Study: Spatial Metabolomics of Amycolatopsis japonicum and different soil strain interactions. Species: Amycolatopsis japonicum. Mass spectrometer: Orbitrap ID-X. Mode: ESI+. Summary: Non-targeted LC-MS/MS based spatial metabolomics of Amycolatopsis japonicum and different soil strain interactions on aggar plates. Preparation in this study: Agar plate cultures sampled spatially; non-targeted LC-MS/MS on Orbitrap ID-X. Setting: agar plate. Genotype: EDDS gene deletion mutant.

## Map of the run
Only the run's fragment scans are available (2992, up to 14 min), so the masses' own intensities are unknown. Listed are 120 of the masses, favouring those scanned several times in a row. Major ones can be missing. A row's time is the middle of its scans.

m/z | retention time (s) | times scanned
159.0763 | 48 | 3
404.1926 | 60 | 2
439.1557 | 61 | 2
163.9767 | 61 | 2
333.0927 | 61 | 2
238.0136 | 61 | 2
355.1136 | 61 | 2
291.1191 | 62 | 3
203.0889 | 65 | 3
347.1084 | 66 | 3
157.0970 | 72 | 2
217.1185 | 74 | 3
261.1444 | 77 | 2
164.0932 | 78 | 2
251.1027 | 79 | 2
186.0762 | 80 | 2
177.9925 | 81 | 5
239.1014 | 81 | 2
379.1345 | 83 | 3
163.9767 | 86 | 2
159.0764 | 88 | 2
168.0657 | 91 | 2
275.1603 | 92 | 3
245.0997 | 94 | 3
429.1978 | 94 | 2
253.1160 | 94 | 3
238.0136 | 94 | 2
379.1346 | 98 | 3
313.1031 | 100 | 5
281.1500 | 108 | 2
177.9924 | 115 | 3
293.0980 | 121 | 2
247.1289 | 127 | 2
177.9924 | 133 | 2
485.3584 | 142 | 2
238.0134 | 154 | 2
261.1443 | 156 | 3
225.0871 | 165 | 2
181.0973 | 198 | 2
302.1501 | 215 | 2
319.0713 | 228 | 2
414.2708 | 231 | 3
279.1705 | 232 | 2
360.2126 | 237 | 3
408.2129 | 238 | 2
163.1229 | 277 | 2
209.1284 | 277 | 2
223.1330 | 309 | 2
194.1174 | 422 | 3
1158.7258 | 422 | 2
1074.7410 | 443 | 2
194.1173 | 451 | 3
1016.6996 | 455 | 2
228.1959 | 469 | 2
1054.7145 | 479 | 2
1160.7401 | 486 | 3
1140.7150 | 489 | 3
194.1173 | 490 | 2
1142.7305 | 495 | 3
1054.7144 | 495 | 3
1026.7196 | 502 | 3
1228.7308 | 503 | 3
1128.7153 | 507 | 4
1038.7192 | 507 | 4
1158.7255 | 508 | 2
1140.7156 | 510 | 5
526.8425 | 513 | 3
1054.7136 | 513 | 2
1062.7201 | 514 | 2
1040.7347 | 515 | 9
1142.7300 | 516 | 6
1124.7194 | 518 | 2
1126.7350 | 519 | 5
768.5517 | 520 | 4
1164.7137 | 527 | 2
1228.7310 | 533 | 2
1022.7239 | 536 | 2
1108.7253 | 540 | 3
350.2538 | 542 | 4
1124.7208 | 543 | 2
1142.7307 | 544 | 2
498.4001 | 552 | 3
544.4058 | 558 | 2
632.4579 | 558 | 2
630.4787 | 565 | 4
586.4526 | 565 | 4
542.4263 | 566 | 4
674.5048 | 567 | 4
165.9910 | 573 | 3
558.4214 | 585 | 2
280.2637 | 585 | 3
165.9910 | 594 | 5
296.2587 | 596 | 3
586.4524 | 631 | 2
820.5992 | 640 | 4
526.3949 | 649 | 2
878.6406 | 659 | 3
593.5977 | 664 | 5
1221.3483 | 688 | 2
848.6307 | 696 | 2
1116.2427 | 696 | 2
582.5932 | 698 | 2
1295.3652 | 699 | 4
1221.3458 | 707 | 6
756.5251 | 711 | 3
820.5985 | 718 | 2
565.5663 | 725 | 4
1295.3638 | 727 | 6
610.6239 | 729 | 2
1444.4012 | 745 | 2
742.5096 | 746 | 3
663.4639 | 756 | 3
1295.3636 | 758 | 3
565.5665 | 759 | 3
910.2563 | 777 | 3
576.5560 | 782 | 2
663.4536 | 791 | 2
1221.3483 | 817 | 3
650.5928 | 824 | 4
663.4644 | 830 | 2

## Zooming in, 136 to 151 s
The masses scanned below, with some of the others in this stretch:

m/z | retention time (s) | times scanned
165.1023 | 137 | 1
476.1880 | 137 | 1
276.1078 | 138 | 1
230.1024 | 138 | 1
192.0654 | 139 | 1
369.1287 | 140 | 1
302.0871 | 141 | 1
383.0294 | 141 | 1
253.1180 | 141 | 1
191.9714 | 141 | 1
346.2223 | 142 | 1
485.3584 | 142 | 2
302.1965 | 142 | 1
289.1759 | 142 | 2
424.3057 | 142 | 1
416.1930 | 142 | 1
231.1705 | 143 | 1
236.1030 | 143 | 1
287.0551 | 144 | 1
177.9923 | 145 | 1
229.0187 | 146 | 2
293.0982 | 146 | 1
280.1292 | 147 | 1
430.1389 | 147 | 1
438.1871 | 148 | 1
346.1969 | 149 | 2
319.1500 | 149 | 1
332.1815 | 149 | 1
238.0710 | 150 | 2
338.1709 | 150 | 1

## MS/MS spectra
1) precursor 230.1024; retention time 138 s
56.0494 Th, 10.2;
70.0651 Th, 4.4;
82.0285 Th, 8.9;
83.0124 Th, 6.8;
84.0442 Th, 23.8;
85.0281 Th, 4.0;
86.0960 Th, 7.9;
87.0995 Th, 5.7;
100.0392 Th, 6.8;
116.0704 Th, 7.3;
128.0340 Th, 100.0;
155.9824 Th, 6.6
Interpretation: Ion C10H16NO5+, likely [M+H]+ of C10H15NO5; structure open. Confidence 0.73.
Annotated peaks:
  m/z 128.0340 C5H6NO3+ (loss of C5H10O2)
  m/z 116.0704 C5H10NO2+ (loss of C5H6O3)
  m/z 100.0392 C4H6NO2+ (loss of C6H10O3)
  m/z 86.0960 C5H12N+ (loss of C5H4O5)
  m/z 85.0281 C4H5O2+ (loss of C6H11NO3)
  m/z 84.0442 C4H6NO+ (loss of C6H10O4)
  m/z 83.0124 C4H3O2+ (loss of C6H13NO3)
  m/z 82.0285 C4H4NO+ (loss of C6H12O4)
  m/z 70.0651 C4H8N+ (loss of C6H8O5)
  m/z 56.0494 C3H6N+ (loss of C7H10O5)

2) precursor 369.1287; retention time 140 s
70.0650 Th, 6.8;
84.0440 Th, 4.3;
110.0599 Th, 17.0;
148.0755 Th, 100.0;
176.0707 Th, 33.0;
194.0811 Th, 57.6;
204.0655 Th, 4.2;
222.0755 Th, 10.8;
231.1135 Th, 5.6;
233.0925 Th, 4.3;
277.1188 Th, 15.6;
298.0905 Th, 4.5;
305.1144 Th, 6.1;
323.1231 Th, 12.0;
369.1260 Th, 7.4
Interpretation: Ion formula probably C16H21N2O8+. Confidence 0.51.
Annotated peaks:
  m/z 369.1260 C16H21N2O8+ (precursor)
  m/z 323.1231 C15H19N2O6+ (loss of CH2O2)
  m/z 298.0905 C13H16NO7+ (loss of C3H5NO)
  m/z 233.0925 C12H13N2O3+ (loss of C4H8O5)
  m/z 222.0755 C11H12NO4+ (loss of C5H9NO4)
  m/z 204.0655 C11H10NO3+ (loss of C5H11NO5)
  m/z 194.0811 C10H12NO3+ (loss of C6H9NO5)
  m/z 176.0707 C10H10NO2+ (loss of C6H11NO6)
  m/z 148.0755 C9H10NO+
  m/z 110.0599 C6H8NO+
  m/z 84.0440 C4H6NO+
  m/z 70.0650 C4H8N+

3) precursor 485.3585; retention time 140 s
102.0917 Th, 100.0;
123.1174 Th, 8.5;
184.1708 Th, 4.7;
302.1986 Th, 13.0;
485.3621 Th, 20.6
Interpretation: Likely CC1(C)CC(OC(=O)CCC(=O)OC2CC(C)(C)N(CCO)C(C)(C)C2)CC(C)(C)N1CCO (C26H48N2O6, [M+H]+). Confidence 0.72. Class: Piperidines.
Possible structures for C26H48N2O6 [M+H]+ (probability):
  CC1(C)CC(OC(=O)CCC(=O)OC2CC(C)(C)N(CCO)C(C)(C)C2)CC(C)(C)N1CCO (0.72)
  CCON1C(C)(C)CC(OC(=O)CCC(=O)OC2CC(C)(C)N(OCC)C(C)(C)C2)CC1(C)C (0.04)
  something else (0.24)
Annotated peaks:
  m/z 485.3621 C26H49N2O6+ (precursor)
  m/z 123.1174 C9H15+
  m/z 102.0917 C5H12NO+

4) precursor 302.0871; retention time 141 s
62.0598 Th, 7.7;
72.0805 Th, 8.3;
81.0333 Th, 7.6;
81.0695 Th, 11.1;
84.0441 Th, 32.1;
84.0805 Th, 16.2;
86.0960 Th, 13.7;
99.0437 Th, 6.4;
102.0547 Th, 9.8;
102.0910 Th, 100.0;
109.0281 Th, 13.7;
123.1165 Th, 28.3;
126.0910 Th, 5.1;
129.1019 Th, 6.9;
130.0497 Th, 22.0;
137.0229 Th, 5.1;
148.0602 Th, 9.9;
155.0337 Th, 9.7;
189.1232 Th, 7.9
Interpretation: Composition C12H16NO8+; not identified further. Confidence 0.99. Class: Carboxylic acids and derivatives.
Annotated peaks:
  m/z 155.0337 C7H7O4+ (loss of C5H9NO4)
  m/z 148.0602 C5H10NO4+ (loss of C7H6O4)
  m/z 137.0229 C7H5O3+ (loss of C5H11NO5)
  m/z 130.0497 C5H8NO3+ (loss of C7H8O5)
  m/z 126.0910 C7H12NO+ (loss of C5H4O7)
  m/z 123.1165 C9H15+ (loss of C3HNO8)
  m/z 109.0281 C6H5O2+ (loss of C6H11NO6)
  m/z 102.0910 C5H12NO+ (loss of C7H4O7)
  m/z 102.0547 C4H8NO2+
  m/z 99.0437 C5H7O2+
  m/z 86.0960 C5H12N+
  m/z 84.0805 C5H10N+
  m/z 84.0441 C4H6NO+
  m/z 81.0695 C6H9+
  m/z 81.0333 C5H5O+
  m/z 72.0805 C4H10N+
  m/z 62.0598 C2H8NO+

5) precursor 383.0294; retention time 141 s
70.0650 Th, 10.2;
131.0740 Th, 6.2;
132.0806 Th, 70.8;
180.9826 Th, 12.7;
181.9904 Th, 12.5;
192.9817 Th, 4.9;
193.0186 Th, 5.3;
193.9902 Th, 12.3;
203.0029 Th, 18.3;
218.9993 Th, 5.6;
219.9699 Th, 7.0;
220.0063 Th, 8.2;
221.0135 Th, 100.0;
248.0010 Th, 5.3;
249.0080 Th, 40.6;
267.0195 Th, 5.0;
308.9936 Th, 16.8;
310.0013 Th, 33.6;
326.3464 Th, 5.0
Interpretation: Ranked ion formulas (unconfirmed): C13H11N4O8S+, score 0.61. If right, neutral C13H10N4O8S, [M+H]+. Assuming C13H11N4O8S+: assigned ions: 310.0013 C12H8NO7S+, 249.0080 C9H5N4O3S+, 248.0010 C11H6NO4S+, 220.0063 C10H6NO3S+, 218.9993 C4H3N4O7+, 181.9904 C7H4NO3S+.

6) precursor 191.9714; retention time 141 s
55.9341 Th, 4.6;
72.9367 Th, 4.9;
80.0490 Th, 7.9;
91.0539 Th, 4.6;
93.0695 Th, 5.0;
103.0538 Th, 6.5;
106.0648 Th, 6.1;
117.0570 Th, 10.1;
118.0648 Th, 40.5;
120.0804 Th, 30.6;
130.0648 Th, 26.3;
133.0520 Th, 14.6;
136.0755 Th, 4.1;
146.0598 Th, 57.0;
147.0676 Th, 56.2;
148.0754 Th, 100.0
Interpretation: Unknown.

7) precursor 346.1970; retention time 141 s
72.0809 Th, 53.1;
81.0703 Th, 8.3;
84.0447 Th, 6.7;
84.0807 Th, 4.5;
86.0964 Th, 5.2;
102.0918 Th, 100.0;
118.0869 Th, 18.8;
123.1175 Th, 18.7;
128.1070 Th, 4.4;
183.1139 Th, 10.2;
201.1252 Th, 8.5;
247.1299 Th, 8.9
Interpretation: Ion C15H28N3O6+, likely [M+H]+ of C15H27N3O6; structure open. Confidence 0.98.
Annotated peaks:
  m/z 128.1070 C7H14NO+
  m/z 123.1175 C9H15+
  m/z 118.0869 C5H12NO2+
  m/z 102.0918 C5H12NO+
  m/z 86.0964 C5H12N+
  m/z 84.0807 C5H10N+
  m/z 84.0447 C4H6NO+
  m/z 81.0703 C6H9+
  m/z 72.0809 C4H10N+

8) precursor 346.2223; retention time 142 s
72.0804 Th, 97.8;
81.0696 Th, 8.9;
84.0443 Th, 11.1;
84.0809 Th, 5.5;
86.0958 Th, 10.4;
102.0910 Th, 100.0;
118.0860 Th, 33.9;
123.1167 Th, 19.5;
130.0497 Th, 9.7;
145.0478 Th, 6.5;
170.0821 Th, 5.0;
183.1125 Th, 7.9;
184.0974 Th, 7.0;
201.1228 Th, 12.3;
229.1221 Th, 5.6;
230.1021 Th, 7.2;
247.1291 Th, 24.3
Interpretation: Ion C17H32NO6+, likely [M+H]+ of C17H31NO6; structure open. This scan alone may not settle the call. Confidence 0.90.
Possible structures for C17H31NO6 [M+H]+ (probability):
  CC1(C)CC(OC(=O)CCC(=O)OCCO)CC(C)(C)N1CCO (in silico) (0.13)
  CC1(C)CC(OCCOC(=O)CCC(=O)O)CC(C)(C)N1CCO (in silico) (0.04)
  something else (0.83)
Annotated peaks:
  m/z 230.1021 C10H16NO5+ (loss of C7H16O)
  m/z 229.1221 C15H17O2+
  m/z 130.0497 C5H8NO3+
  m/z 123.1167 C9H15+
  m/z 118.0860 C5H12NO2+
  m/z 102.0910 C5H12NO+
  m/z 86.0958 C5H12N+
  m/z 84.0809 C5H10N+
  m/z 84.0443 C4H6NO+
  m/z 81.0696 C6H9+
  m/z 72.0804 C4H10N+

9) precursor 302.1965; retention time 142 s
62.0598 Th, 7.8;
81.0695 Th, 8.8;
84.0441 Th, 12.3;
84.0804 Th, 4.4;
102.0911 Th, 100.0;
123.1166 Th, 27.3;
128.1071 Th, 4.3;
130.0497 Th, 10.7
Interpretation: [M+H]+ of C15H27NO5; best candidate, uncertain: CC1(C)CC(OC(=O)CCC(=O)O)CC(C)(C)N1CCO. Confidence 0.62.
Possible structures for C15H27NO5 [M+H]+ (probability):
  CC1(C)CC(OC(=O)CCC(=O)O)CC(C)(C)N1CCO (0.62)
  CC1(C)CC(O)CC(C)(C)N1CCOC(=O)CCC(=O)O (0.05)
  CCON1C(C)(C)CC(OC(=O)CCC(=O)O)CC1(C)C (0.04)
  CC(O)N1C(C)(C)CC(OC(=O)CCC(=O)O)CC1(C)C (0.03)
  something else (0.26)
Annotated peaks:
  m/z 130.0497 C5H8NO3+ (loss of C10H20O2)
  m/z 128.1071 C7H14NO+ (loss of C8H14O4)
  m/z 123.1166 C9H15+ (loss of C6H13NO5)
  m/z 102.0911 C5H12NO+
  m/z 84.0804 C5H10N+
  m/z 84.0441 C4H6NO+
  m/z 81.0695 C6H9+
  m/z 62.0598 C2H8NO+

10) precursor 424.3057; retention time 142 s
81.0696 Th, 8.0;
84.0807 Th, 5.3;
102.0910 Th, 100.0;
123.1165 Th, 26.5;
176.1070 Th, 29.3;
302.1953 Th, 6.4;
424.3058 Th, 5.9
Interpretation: Composition C24H42NO5+; not identified further. Confidence 0.99.
Annotated peaks:
  m/z 424.3058 C24H42NO5+ (precursor)
  m/z 302.1953 C15H28NO5+ (loss of C9H14)
  m/z 176.1070 C11H14NO+
  m/z 123.1165 C9H15+
  m/z 102.0910 C5H12NO+
  m/z 84.0807 C5H10N+
  m/z 81.0696 C6H9+

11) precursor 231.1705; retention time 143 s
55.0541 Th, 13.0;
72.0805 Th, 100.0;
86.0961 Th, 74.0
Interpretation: Neutral formula C11H22N2O3 ([M+H]+); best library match ValylIsoleucine, SMILES NC(C(=O)NC(C(=O)O)C(C)CC)C(C)C. Regioisomers cannot be ruled out by MS2. Compound class: Organic acids and derivatives / Carboxylic acids and derivatives.
Annotated peaks:
  m/z 86.0961 C5H12N+ (loss of C6H11NO3)
  m/z 72.0805 C4H10N+ (loss of C7H13NO3)
  m/z 55.0541 C4H7+ (loss of C7H16N2O3)

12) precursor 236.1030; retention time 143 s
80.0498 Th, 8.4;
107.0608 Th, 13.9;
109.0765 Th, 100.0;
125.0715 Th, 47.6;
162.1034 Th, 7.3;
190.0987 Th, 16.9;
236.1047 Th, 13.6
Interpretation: Ion C11H14N3O3+, likely [M+H]+ of C11H13N3O3; structure open. Confidence 0.76.
Possible structures for C11H13N3O3 [M+H]+ (probability):
  Cc1cnc(CN2C(=O)CCC2C(=O)O)cn1 (in silico) (0.14)
  Cc1nccnc1CN1C(=O)CCC1C(=O)O (in silico) (0.03)
  something else (0.83)
Annotated peaks:
  m/z 236.1047 C11H14N3O3+ (precursor)
  m/z 125.0715 C6H9N2O+ (loss of C5H5NO2)
  m/z 109.0765 C6H9N2+ (loss of C5H5NO3)
  m/z 107.0608 C6H7N2+ (loss of C5H7NO3)
  m/z 80.0498 C5H6N+ (loss of C6H8N2O3)

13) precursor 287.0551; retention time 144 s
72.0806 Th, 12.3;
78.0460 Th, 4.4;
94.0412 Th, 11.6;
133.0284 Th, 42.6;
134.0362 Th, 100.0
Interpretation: Composition C15H11O6+; not identified further. Confidence 0.99.
Annotated peaks:
  m/z 134.0362 C8H6O2+•
  m/z 133.0284 C8H5O2+ (loss of C7H6O4)
  m/z 94.0412 C6H6O+•

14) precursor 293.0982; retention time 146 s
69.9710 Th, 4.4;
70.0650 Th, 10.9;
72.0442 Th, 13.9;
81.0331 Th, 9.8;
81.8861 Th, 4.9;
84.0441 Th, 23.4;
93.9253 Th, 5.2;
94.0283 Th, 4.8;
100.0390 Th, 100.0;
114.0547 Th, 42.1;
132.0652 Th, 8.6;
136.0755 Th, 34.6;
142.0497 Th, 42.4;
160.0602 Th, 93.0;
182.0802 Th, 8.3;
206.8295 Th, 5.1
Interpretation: Likely EDDS, O=C(O)CC(NCCNC(CC(=O)O)C(=O)O)C(=O)O (C10H16N2O8, [M+H]+). Confidence 0.74. Class: Carboxylic acids and derivatives.
Possible structures for C10H16N2O8 [M+H]+ (probability):
  EDDS, O=C(O)CC(NCCNC(CC(=O)O)C(=O)O)C(=O)O (0.74)
  CCN(NC(CC(=O)O)C(=O)O)C(CC(=O)O)C(=O)O (0.04)
  CC(NC(CC(=O)O)C(=O)O)NC(CC(=O)O)C(=O)O (0.03)
  O=COCC(NCCNC(CC(=O)O)C(=O)O)C(=O)O (0.03)
  something else (0.16)
Annotated peaks:
  m/z 182.0802 C9H12NO3+ (loss of CH5NO5)
  m/z 160.0602 C6H10NO4+ (loss of C4H7NO4)
  m/z 142.0497 C6H8NO3+ (loss of C4H9NO5)
  m/z 136.0755 C8H10NO+ (loss of C2H7NO7)
  m/z 132.0652 C5H10NO3+ (loss of C5H7NO5)
  m/z 114.0547 C5H8NO2+ (loss of C5H9NO6)
  m/z 100.0390 C4H6NO2+ (loss of C6H11NO6)
  m/z 94.0283 C5H4NO+ (loss of C5H13NO7)
  m/z 84.0441 C4H6NO+
  m/z 81.0331 C5H5O+
  m/z 72.0442 C3H6NO+
  m/z 70.0650 C4H8N+

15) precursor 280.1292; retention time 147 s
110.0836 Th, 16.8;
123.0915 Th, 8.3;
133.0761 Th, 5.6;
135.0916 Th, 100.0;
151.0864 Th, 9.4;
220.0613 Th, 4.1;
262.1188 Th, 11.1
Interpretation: Formula only (level 4): C13H17N3O4, [M+H]+.
Annotated peaks:
  m/z 262.1188 C13H16N3O3+ (loss of H2O)
  m/z 151.0864 C8H11N2O+ (loss of C5H7NO3)
  m/z 135.0916 C8H11N2+ (loss of C5H7NO4)
  m/z 133.0761 C8H9N2+ (loss of C5H9NO4)
  m/z 123.0915 C7H11N2+ (loss of C6H7NO4)

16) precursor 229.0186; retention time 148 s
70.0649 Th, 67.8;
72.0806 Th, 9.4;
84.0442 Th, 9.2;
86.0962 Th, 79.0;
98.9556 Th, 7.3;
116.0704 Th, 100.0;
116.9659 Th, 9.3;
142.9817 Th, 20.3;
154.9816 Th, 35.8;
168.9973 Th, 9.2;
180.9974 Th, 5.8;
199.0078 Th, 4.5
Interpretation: No confident match or formula.

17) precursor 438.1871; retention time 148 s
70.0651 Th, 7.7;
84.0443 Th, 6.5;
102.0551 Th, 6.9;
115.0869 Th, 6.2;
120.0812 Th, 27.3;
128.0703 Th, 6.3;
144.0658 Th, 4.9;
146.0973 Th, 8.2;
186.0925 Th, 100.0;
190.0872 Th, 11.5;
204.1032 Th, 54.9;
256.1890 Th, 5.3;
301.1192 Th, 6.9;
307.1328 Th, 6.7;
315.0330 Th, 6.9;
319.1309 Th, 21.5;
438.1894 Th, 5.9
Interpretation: By mass alone: 128.0703 C6H10NO2+, 115.0869 C5H11N2O+, 102.0551 C4H8NO2+, 84.0443 C4H6NO+, 70.0651 C4H8N+.

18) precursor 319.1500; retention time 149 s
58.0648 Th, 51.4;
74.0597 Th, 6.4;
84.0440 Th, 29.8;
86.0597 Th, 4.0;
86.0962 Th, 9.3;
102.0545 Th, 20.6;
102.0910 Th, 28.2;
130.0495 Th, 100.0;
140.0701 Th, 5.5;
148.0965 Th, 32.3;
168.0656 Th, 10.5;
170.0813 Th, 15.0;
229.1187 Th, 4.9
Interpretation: Ion C13H23N2O7+, likely [M+H]+ of C13H22N2O7; structure open. Confidence 0.88.
Annotated peaks:
  m/z 229.1187 C10H17N2O4+ (loss of C3H6O3)
  m/z 170.0813 C8H12NO3+ (loss of C5H11NO4)
  m/z 168.0656 C8H10NO3+ (loss of C5H13NO4)
  m/z 148.0965 C6H14NO3+ (loss of C7H9NO4)
  m/z 140.0701 C7H10NO2+ (loss of C6H13NO5)
  m/z 130.0495 C5H8NO3+ (loss of C8H15NO4)
  m/z 102.0910 C5H12NO+
  m/z 102.0545 C4H8NO2+
  m/z 86.0962 C5H12N+
  m/z 86.0597 C4H8NO+
  m/z 84.0440 C4H6NO+
  m/z 74.0597 C3H8NO+
  m/z 58.0648 C3H8N+

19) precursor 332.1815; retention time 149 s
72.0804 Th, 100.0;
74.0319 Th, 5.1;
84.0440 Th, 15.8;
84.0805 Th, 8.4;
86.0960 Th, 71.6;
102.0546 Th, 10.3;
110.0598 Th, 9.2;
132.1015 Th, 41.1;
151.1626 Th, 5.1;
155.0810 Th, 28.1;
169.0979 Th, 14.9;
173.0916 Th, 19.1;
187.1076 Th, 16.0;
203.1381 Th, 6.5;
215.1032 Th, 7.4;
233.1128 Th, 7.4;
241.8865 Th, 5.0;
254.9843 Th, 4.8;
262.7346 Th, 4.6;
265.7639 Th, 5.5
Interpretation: Ion C14H26N3O6+, likely [M+H]+ of C14H25N3O6; structure open. Confidence 0.95.
Annotated peaks:
  m/z 233.1128 C9H17N2O5+ (loss of C5H9NO)
  m/z 203.1381 C9H19N2O3+ (loss of C5H7NO3)
  m/z 187.1076 C8H15N2O3+ (loss of C6H11NO3)
  m/z 173.0916 C7H13N2O3+ (loss of C7H13NO3)
  m/z 155.0810 C7H11N2O2+ (loss of C7H15NO4)
  m/z 132.1015 C6H14NO2+
  m/z 110.0598 C6H8NO+
  m/z 102.0546 C4H8NO2+
  m/z 86.0960 C5H12N+
  m/z 84.0805 C5H10N+
  m/z 84.0440 C4H6NO+
  m/z 72.0804 C4H10N+

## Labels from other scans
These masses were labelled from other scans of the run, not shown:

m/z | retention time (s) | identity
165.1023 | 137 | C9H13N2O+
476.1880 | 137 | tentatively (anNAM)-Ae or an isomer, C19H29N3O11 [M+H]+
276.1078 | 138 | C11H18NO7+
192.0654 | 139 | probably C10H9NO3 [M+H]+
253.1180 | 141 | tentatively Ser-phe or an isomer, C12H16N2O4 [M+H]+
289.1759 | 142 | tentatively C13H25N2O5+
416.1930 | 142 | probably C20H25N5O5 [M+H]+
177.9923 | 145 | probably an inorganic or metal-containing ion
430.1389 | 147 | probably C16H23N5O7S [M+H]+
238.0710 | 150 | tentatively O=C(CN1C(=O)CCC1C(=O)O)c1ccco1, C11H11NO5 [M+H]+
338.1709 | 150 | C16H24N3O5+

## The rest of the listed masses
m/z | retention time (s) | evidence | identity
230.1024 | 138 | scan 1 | probably C10H15NO5 [M+H]+
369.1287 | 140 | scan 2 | tentatively C16H21N2O8+
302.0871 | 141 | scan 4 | C12H16NO8+
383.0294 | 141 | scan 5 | unlabelled
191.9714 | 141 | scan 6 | unlabelled
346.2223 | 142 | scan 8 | probably C17H31NO6 [M+H]+
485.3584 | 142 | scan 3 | likely CC1(C)CC(OC(=O)CCC(=O)OC2CC(C)(C)N(CCO)C(C)(C)C2)CC(C)(C)N1CCO, C26H48N2O6 [M+H]+, usually a lab contaminant
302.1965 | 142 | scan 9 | tentatively CC1(C)CC(OC(=O)CCC(=O)O)CC(C)(C)N1CCO, C15H27NO5 [M+H]+, usually a lab contaminant
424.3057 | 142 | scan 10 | C24H42NO5+
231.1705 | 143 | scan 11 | putatively ValylIsoleucine or an isomer, C11H22N2O3 [M+H]+
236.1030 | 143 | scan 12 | probably C11H13N3O3 [M+H]+
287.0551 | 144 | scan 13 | C15H11O6+
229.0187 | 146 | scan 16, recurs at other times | unlabelled (perhaps background, or a peak's tail)
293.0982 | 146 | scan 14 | likely EDDS, C10H16N2O8 [M+H]+
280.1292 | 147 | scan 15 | probably C13H17N3O4 [M+H]+
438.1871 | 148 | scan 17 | unlabelled
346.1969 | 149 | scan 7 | probably C15H27N3O6 [M+H]+
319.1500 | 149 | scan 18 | probably C13H22N2O7 [M+H]+
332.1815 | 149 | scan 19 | probably C14H25N3O6 [M+H]+